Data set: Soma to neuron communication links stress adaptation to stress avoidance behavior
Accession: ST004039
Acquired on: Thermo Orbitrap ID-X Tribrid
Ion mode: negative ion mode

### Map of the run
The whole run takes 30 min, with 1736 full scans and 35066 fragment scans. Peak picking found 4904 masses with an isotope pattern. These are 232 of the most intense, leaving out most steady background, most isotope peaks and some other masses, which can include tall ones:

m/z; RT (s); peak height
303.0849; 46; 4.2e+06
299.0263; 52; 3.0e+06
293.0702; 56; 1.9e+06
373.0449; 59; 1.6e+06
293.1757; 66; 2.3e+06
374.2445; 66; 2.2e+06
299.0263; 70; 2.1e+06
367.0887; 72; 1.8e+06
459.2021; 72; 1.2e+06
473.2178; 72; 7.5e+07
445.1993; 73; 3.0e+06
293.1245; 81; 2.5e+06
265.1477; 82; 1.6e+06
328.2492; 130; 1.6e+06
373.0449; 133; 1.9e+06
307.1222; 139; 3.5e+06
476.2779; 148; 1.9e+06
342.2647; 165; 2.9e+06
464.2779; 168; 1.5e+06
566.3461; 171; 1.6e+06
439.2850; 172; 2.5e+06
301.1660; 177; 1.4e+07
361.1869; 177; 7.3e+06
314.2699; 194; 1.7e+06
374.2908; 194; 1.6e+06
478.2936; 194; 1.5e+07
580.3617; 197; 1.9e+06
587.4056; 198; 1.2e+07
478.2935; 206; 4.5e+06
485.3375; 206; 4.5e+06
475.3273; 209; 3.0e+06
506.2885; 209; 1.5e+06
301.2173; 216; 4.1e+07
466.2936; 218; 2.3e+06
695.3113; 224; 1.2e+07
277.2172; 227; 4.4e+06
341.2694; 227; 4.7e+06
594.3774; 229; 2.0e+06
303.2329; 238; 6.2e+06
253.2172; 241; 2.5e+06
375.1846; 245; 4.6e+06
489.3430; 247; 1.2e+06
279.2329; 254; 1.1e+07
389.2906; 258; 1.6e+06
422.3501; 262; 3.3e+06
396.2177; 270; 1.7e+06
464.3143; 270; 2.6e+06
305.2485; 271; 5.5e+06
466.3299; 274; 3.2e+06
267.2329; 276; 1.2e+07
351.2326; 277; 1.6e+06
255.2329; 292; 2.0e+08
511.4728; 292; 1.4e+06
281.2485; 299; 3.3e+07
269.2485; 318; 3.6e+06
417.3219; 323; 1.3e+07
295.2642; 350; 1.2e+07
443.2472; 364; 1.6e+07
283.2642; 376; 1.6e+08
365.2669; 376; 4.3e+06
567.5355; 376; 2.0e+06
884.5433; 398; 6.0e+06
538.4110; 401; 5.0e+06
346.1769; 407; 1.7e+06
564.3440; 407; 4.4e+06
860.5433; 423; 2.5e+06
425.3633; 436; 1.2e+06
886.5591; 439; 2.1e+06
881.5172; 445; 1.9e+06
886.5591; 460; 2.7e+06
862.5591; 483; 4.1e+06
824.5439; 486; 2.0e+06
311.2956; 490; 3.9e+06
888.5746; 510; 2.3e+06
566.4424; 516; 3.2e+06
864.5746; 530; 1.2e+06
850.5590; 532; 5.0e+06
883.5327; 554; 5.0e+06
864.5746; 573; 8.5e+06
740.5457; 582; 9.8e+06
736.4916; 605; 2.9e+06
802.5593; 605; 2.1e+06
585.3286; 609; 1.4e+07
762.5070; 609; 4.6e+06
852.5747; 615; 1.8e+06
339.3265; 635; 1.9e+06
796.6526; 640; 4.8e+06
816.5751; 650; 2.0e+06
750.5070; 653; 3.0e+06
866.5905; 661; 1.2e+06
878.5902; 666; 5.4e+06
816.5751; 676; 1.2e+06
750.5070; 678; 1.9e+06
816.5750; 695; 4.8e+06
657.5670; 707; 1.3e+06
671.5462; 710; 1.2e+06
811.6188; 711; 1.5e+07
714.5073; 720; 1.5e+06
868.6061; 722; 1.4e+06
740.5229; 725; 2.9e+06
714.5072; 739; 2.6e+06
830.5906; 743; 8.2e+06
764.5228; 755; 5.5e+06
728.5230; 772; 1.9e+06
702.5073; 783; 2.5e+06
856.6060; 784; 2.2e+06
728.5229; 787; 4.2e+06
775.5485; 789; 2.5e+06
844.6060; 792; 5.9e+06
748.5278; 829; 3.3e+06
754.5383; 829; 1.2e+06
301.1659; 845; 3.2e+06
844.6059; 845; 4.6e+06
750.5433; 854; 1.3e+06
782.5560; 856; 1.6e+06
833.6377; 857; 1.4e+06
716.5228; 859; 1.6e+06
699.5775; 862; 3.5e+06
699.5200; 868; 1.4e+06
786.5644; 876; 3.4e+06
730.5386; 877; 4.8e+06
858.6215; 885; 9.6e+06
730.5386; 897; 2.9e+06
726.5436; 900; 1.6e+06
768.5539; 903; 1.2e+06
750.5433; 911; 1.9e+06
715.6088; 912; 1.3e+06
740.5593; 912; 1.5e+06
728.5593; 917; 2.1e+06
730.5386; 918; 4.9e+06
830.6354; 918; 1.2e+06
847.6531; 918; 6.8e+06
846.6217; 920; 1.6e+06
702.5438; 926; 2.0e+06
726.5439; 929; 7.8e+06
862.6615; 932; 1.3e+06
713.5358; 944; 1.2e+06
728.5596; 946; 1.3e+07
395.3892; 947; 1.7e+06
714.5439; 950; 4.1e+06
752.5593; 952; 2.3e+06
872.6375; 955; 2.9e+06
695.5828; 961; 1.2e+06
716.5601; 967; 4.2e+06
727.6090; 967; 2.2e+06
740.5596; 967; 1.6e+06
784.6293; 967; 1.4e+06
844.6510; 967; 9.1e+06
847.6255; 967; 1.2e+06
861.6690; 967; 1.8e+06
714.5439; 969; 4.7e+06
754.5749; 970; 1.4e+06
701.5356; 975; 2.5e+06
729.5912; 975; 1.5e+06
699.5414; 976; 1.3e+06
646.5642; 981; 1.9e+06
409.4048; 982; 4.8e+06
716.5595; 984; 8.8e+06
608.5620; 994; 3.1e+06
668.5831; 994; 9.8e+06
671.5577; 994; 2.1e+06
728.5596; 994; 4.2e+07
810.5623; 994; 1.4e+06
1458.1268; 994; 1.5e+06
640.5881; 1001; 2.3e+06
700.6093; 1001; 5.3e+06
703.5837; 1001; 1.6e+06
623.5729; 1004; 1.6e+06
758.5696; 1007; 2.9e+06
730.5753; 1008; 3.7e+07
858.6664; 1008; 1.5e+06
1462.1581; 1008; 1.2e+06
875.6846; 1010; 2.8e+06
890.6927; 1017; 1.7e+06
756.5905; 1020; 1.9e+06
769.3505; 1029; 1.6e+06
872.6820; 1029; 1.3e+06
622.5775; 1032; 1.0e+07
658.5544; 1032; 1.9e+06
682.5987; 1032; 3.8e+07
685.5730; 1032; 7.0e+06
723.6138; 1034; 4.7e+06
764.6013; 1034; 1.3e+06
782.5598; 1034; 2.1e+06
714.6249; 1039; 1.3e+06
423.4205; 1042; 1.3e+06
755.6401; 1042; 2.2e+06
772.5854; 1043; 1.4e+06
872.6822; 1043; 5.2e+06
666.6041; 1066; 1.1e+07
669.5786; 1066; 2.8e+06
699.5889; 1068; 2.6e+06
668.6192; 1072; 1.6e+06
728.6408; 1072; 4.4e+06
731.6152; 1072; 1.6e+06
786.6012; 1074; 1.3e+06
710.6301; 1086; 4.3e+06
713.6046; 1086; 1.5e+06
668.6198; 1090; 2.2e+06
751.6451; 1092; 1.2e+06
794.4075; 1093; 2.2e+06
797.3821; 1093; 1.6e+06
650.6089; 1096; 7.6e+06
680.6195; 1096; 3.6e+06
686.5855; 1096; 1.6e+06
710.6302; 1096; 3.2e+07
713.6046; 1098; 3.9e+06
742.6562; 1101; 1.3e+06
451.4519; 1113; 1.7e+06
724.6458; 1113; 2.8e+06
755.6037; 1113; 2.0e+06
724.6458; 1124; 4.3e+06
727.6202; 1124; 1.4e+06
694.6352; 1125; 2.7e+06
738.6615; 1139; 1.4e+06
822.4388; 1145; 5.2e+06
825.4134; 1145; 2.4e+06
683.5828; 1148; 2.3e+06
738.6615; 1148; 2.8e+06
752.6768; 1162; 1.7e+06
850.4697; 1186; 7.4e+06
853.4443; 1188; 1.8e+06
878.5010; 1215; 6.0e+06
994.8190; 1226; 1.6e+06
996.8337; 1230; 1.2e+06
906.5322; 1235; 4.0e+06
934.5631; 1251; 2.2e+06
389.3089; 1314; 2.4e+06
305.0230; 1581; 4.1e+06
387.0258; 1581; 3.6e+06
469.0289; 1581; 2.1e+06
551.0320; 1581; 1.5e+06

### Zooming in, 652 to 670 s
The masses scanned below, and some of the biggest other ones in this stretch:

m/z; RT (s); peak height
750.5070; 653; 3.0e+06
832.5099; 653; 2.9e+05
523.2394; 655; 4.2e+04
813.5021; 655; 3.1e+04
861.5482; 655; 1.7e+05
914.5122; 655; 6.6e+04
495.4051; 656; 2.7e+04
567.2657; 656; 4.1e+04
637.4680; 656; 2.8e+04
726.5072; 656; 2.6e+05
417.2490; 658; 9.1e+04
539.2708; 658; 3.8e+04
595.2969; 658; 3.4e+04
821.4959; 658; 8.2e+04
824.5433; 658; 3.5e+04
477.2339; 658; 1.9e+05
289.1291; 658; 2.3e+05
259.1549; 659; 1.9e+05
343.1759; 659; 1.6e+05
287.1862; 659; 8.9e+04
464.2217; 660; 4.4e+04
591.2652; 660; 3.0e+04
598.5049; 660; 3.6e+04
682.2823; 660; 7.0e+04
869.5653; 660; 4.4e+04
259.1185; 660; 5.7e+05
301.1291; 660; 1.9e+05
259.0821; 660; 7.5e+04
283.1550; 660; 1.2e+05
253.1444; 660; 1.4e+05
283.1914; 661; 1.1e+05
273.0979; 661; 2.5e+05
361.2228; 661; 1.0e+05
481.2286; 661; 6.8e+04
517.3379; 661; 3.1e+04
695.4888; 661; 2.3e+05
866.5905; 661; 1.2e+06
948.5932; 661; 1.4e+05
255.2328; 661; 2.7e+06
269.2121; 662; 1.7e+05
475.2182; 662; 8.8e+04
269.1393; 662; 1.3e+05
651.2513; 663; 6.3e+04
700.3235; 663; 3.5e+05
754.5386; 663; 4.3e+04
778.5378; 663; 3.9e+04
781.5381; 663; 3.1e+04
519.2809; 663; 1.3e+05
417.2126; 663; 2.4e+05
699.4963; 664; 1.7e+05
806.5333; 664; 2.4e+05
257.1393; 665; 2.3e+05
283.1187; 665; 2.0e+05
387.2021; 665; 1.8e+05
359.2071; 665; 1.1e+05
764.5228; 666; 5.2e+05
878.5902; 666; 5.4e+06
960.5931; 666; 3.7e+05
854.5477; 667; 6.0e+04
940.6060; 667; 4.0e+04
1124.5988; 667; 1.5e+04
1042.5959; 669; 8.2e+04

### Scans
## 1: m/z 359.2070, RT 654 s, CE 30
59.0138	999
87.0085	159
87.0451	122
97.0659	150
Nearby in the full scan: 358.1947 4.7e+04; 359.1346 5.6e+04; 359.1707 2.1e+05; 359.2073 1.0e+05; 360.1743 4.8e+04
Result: Composition C18H31O7-; not identified further.
Assigned peaks: 97.0659 C6H9O-; 87.0451 C4H7O2-; 87.0085 C3H3O3-; 59.0138 C2H3O2-

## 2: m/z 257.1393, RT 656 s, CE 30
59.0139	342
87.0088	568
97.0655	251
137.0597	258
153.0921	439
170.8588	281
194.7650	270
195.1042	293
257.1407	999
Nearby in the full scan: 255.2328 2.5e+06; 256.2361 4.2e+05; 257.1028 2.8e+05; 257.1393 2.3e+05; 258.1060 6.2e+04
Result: Tentative composition C13H21O5-. The spectrum may be mixed.
Candidates for C13H22O5 [M-H]-, with the chance of each: 3,7-dihydroxy-4,8-dimethyl-5-oxoundec-10-enoic acid, C=CCC(C)C(O)CC(=O)C(C)C(O)CC(=O)O: 0.08; other: 0.92
Assigned peaks: 257.1407 precursor; 153.0921 C9H13O2-; 97.0655 C6H9O-; 87.0088 C3H3O3-; 59.0139 C2H3O2-

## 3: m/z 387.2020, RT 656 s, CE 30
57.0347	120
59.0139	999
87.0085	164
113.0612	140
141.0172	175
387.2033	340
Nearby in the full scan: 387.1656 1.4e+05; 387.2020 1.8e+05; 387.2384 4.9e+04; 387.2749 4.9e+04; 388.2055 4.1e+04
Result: Composition C19H31O8-; not identified further.
Assigned peaks: 387.2033 precursor; 113.0612 C6H9O2-; 87.0085 C3H3O3-; 59.0139 C2H3O2-; 57.0347 C3H5O-

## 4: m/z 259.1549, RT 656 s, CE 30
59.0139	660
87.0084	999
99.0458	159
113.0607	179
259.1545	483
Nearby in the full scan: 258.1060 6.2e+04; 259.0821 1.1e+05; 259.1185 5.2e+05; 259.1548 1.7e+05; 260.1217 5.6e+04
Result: Composition C13H23O5-; not identified further.
Assigned peaks: 259.1545 precursor; 113.0607 C6H9O2-; 99.0458 C5H7O2-; 87.0084 C3H3O3-; 59.0139 C2H3O2-

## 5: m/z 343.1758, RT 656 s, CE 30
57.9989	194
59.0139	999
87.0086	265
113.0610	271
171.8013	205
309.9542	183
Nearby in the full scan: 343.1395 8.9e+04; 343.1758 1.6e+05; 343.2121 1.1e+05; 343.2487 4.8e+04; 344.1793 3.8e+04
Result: Composition C17H27O7-; not identified further.
Assigned peaks: 113.0610 C6H9O2-; 87.0086 C3H3O3-; 59.0139 C2H3O2-

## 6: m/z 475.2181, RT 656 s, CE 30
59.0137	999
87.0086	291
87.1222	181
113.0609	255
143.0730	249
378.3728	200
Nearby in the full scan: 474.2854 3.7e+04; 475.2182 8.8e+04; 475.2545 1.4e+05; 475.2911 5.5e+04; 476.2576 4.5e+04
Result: Composition C22H35O11-; not identified further. This ion alone may not settle the call.
Assigned peaks: 113.0609 C6H9O2-; 87.0086 C3H3O3-; 59.0137 C2H3O2-

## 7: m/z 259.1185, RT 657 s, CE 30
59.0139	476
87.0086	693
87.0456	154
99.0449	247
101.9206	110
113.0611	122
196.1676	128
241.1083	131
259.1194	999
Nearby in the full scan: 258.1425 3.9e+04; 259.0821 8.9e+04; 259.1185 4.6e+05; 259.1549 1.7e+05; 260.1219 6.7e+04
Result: Composition C12H19O6-; not identified further.
Assigned peaks: 259.1194 precursor; 241.1083 C12H17O5- (H2O lost); 113.0611 C6H9O2-; 99.0449 C5H7O2-; 87.0456 C4H7O2-; 87.0086 C3H3O3-; 59.0139 C2H3O2-

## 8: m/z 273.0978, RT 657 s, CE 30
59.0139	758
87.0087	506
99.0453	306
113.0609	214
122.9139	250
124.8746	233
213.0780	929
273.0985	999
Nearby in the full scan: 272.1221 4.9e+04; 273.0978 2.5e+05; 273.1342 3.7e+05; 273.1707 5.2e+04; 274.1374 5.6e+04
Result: Composition C12H17O7-; not identified further. The spectrum may be mixed.
Assigned peaks: 273.0985 precursor; 113.0609 C6H9O2-; 99.0453 C5H7O2-; 87.0087 C3H3O3-; 59.0139 C2H3O2-

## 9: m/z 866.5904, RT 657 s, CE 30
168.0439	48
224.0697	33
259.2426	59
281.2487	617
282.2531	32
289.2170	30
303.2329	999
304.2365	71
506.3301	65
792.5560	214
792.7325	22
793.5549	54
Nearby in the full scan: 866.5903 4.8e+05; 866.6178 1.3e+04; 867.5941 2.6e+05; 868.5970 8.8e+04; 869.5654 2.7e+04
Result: Level 3: PC 18:1_20:4 | C46H82NO8P | [M+CH3COO]-.
Assigned peaks: 792.5560 C45H79NO8P- (C3H6O2 lost); 303.2329 C20H31O2-; 281.2487 C18H33O2-; 259.2426 C19H31-; 168.0439 C4H11NO4P-

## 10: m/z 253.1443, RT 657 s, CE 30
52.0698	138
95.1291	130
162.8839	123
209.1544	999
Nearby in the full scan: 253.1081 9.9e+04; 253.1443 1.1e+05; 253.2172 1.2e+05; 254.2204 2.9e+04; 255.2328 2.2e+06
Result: Likely formula C14H22O4 ([M-H]-, ion C14H21O4-). The spectrum may be mixed.
Candidates for C14H22O4 [M-H]-, with the chance of each: C=C1C(=O)OC(CCCCCCCC)C1C(=O)O: 0.26; 4-methyl-2-octyl-5-oxo-2H-furan-3-carboxylic acid, CCCCCCCCC1OC(=O)C(C)=C1C(=O)O: 0.04; other: 0.70
Assigned peaks: 209.1544 C13H21O2- (CO2 lost)

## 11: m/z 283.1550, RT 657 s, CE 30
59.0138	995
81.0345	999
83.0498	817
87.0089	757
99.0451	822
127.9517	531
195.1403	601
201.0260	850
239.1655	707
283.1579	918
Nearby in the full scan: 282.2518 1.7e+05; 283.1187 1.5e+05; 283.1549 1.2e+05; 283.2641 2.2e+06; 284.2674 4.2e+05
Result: Tentative composition C15H23O5-. The spectrum may be mixed.
Assigned peaks: 283.1579 precursor; 239.1655 C14H23O3- (CO2 lost); 99.0451 C5H7O2-; 87.0089 C3H3O3-; 83.0498 C5H7O-; 81.0345 C5H5O-; 59.0138 C2H3O2-

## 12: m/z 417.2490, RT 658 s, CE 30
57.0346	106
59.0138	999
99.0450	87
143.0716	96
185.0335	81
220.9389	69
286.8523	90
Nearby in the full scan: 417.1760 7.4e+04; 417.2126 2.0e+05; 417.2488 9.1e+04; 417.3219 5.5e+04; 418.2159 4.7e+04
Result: Composition C21H37O8-; not identified further.
Assigned peaks: 143.0716 C7H11O3-; 99.0450 C5H7O2-; 59.0138 C2H3O2-; 57.0346 C3H5O-

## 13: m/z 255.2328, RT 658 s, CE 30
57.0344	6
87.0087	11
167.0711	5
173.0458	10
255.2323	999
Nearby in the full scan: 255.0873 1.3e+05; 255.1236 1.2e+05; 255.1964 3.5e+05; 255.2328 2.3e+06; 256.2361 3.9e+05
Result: Tentative composition C16H31O2-. Possibly formed in the source.

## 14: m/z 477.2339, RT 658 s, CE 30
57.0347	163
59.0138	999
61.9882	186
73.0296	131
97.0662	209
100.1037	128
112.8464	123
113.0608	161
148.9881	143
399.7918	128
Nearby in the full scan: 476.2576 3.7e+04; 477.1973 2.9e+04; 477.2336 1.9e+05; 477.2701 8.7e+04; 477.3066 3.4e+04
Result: Tentative composition C22H37O11-.
Assigned peaks: 113.0608 C6H9O2-; 97.0662 C6H9O-; 73.0296 C3H5O2-; 59.0138 C2H3O2-; 57.0347 C3H5O-

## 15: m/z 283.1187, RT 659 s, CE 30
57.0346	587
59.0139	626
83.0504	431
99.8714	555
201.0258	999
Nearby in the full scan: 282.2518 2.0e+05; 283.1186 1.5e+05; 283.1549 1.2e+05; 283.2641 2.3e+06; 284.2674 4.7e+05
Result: Tentative composition C14H19O6-. This scan alone may not settle the call. The spectrum may be mixed.
Assigned peaks: 83.0504 C5H7O-; 59.0139 C2H3O2-; 57.0346 C3H5O-

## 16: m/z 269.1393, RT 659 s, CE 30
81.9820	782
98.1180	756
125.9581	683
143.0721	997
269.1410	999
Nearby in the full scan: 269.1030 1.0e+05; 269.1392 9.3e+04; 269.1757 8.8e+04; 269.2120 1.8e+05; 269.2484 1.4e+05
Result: Tentative composition C14H21O5-. The spectrum may be mixed.

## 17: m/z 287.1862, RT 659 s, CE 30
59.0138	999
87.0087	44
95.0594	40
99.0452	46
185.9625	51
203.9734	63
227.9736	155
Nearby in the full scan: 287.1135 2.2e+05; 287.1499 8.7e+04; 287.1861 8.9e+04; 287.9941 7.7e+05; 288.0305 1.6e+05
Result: Tentative composition C15H27O5-. This ion alone may not settle the call. The spectrum may be mixed.
Assigned peaks: 99.0452 C5H7O2-; 87.0087 C3H3O3-; 59.0138 C2H3O2-

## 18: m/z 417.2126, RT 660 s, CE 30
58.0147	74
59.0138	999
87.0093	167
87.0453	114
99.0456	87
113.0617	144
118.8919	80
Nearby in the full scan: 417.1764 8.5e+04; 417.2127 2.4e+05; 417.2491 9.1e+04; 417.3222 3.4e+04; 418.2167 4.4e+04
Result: Composition C20H33O9-; not identified further.
Assigned peaks: 113.0617 C6H9O2-; 99.0456 C5H7O2-; 87.0453 C4H7O2-; 87.0093 C3H3O3-; 59.0138 C2H3O2-

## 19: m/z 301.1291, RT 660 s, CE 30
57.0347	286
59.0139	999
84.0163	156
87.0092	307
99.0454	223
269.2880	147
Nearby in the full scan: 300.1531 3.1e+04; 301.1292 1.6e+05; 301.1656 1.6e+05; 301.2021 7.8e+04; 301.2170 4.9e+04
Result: Composition C14H21O7-; not identified further.
Assigned peaks: 99.0454 C5H7O2-; 87.0092 C3H3O3-; 59.0139 C2H3O2-; 57.0347 C3H5O-

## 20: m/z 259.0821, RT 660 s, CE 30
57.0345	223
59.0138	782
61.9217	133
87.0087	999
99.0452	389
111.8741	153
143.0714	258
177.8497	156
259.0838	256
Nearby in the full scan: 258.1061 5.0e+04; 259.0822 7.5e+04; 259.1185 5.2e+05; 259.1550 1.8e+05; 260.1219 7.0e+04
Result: Composition C11H15O7-; not identified further.
Assigned peaks: 259.0838 precursor; 143.0714 C7H11O3-; 99.0452 C5H7O2-; 87.0087 C3H3O3-; 59.0138 C2H3O2-; 57.0345 C3H5O-

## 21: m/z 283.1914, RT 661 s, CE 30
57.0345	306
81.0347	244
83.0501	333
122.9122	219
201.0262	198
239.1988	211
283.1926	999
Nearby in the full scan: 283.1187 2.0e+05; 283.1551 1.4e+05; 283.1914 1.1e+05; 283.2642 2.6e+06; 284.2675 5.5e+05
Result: Composition C16H27O4-; not identified further.
Assigned peaks: 283.1926 precursor; 83.0501 C5H7O-; 81.0347 C5H5O-; 57.0345 C3H5O-

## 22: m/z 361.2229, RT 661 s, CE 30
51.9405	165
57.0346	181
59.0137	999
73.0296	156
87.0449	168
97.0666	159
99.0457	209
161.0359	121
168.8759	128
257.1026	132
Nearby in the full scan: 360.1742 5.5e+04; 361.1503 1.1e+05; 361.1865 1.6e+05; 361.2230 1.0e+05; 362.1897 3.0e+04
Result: Composition C18H33O7-; not identified further.
Assigned peaks: 99.0457 C5H7O2-; 97.0666 C6H9O-; 87.0449 C4H7O2-; 73.0296 C3H5O2-; 59.0137 C2H3O2-; 57.0346 C3H5O-

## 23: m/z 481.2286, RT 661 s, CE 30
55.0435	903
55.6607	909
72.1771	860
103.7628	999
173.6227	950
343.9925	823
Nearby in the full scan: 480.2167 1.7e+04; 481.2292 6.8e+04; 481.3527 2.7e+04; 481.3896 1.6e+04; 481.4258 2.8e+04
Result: Tentative composition C21H37O12-. This ion alone may not settle the call. Much of the strong signal is not assigned to this ion. The spectrum may be mixed.

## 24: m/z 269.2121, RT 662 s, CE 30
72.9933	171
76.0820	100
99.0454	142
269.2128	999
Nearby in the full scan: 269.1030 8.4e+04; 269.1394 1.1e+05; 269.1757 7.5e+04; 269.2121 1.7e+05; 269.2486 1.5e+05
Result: Composition C16H29O3-; not identified further.
Assigned peaks: 269.2128 precursor; 99.0454 C5H7O2-; 72.9933 C2HO3-

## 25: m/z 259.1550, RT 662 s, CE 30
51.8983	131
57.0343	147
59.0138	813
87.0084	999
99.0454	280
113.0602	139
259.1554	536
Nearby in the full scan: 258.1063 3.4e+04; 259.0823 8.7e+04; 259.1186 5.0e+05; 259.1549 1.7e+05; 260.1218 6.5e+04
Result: Composition C13H23O5-; not identified further.
Assigned peaks: 259.1554 precursor; 113.0602 C6H9O2-; 99.0454 C5H7O2-; 87.0084 C3H3O3-; 59.0138 C2H3O2-; 57.0343 C3H5O-

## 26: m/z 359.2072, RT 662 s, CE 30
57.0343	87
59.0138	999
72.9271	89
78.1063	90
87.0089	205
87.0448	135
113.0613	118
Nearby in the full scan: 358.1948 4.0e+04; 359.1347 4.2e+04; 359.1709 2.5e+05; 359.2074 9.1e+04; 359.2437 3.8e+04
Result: Composition C18H31O7-; not identified further.
Assigned peaks: 113.0613 C6H9O2-; 87.0448 C4H7O2-; 87.0089 C3H3O3-; 59.0138 C2H3O2-; 57.0343 C3H5O-

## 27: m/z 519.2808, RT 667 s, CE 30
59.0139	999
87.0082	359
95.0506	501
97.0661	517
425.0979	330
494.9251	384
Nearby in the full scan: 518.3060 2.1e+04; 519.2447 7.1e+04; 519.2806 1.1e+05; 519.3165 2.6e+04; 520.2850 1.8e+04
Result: Tentative composition C25H43O11-. This scan alone may not settle the call.
Assigned peaks: 97.0661 C6H9O-; 95.0506 C6H7O-; 87.0082 C3H3O3-; 59.0139 C2H3O2-

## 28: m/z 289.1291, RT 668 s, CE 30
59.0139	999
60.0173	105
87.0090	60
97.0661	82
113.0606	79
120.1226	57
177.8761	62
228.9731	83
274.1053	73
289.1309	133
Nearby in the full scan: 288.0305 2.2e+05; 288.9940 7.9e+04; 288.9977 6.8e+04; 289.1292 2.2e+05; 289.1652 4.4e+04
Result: Tentative composition C13H21O7-. The spectrum may be mixed.
Assigned peaks: 289.1309 precursor; 113.0606 C6H9O2-; 97.0661 C6H9O-; 87.0090 C3H3O3-; 59.0139 C2H3O2-

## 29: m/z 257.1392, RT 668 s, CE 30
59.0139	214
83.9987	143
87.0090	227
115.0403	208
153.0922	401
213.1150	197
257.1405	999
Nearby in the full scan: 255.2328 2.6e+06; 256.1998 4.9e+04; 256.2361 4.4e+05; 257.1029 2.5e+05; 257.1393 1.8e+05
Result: Tentative composition C13H21O5-. The spectrum may be mixed.
Candidates for C13H22O5 [M-H]-, with the chance of each: CC1C(O)CC(O)C1C=CC(O)CCCC(=O)O: 0.10; other: 0.90
Assigned peaks: 257.1405 precursor; 153.0922 C9H13O2-; 115.0403 C5H7O3-; 87.0090 C3H3O3-; 59.0139 C2H3O2-

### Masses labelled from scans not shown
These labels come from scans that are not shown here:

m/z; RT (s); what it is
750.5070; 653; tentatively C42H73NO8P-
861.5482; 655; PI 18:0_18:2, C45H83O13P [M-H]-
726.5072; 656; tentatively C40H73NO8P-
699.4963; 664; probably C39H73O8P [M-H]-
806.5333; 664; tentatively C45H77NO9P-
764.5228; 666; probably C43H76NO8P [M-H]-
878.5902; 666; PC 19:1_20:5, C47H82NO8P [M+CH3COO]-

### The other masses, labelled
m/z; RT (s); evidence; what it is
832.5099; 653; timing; probably [M-H+CH3COONa]- of the molecule that gives 750.5070 (tentatively C42H74NO8P)
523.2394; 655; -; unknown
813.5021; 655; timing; probably [M+NO3]- of the molecule that gives 750.5070 (tentatively C42H74NO8P)
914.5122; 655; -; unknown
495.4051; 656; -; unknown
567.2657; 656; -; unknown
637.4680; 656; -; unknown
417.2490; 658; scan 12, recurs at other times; C21H37O8- (perhaps background, or a peak's tail)
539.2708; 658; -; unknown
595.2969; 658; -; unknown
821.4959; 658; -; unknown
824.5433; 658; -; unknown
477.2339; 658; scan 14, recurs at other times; tentatively C22H37O11- (perhaps background, or a peak's tail)
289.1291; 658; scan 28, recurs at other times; tentatively C13H21O7- (the spectrum may be mixed) (perhaps background, or a peak's tail)
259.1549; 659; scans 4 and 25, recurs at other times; C13H23O5- (perhaps background, or a peak's tail)
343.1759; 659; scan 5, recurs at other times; C17H27O7- (perhaps background, or a peak's tail)
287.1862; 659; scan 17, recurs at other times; tentatively C15H27O5- (the spectrum may be mixed) (perhaps background, or a peak's tail)
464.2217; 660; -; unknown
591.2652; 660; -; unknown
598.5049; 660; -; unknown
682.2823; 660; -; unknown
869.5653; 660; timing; probably [M+NO3]- of the molecule that gives 866.5905 (PC 18:1_20:4)
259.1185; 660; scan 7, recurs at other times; C12H19O6- (perhaps background, or a peak's tail)
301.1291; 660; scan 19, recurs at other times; C14H21O7- (perhaps background, or a peak's tail)
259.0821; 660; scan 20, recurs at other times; C11H15O7- (perhaps background, or a peak's tail)
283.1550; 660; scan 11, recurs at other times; tentatively C15H23O5- (the spectrum may be mixed) (perhaps background, or a peak's tail)
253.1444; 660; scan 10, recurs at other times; probably C14H22O4 [M-H]- (the spectrum may be mixed) (perhaps background, or a peak's tail)
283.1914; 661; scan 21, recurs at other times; C16H27O4- (perhaps background, or a peak's tail)
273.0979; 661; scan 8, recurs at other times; C12H17O7- (the spectrum may be mixed) (perhaps background, or a peak's tail)
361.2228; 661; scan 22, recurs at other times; C18H33O7- (perhaps background, or a peak's tail)
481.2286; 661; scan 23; tentatively C21H37O12- (the spectrum may be mixed)
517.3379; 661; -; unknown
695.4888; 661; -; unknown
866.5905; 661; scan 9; PC 18:1_20:4, C46H82NO8P [M+CH3COO]-
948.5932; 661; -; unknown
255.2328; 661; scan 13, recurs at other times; tentatively C16H31O2- (perhaps background, or a peak's tail)
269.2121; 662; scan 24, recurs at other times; C16H29O3- (perhaps background, or a peak's tail)
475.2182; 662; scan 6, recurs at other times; probably C22H35O11- (perhaps background, or a peak's tail)
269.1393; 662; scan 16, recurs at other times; tentatively C14H21O5- (the spectrum may be mixed) (perhaps background, or a peak's tail)
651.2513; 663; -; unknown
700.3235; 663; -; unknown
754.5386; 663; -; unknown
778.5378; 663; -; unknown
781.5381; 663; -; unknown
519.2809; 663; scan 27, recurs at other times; tentatively C25H43O11- (perhaps background, or a peak's tail)
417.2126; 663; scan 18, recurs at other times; C20H33O9- (perhaps background, or a peak's tail)
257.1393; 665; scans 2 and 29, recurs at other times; tentatively C13H21O5- (the spectrum may be mixed) (perhaps background, or a peak's tail)
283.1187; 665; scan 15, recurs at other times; tentatively C14H19O6- (the spectrum may be mixed) (perhaps background, or a peak's tail)
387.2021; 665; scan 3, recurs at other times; C19H31O8- (perhaps background, or a peak's tail)
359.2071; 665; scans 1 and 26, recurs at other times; C18H31O7- (perhaps background, or a peak's tail)
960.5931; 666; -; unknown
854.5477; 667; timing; probably [M+Cl]- of the molecule that gives 878.5902 (PC 19:1_20:5)
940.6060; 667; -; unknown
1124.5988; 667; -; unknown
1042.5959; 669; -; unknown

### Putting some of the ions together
- At 653 s, 3 masses probably come from one molecule, C42H74NO8P: 750.5070 [M-H]-, 813.5021 [M+NO3]- and 832.5099 [M-H+CH3COONa]-.
- At 661 s, 2 masses probably come from one molecule, PC 18:1_20:4 (C46H82NO8P): 866.5905 [M+CH3COO]- and 869.5653 [M+NO3]-.
- At 666 s, 2 masses probably come from one molecule, PC 19:1_20:5 (C47H82NO8P): 878.5902 [M+CH3COO]- and 854.5477 [M+Cl]-.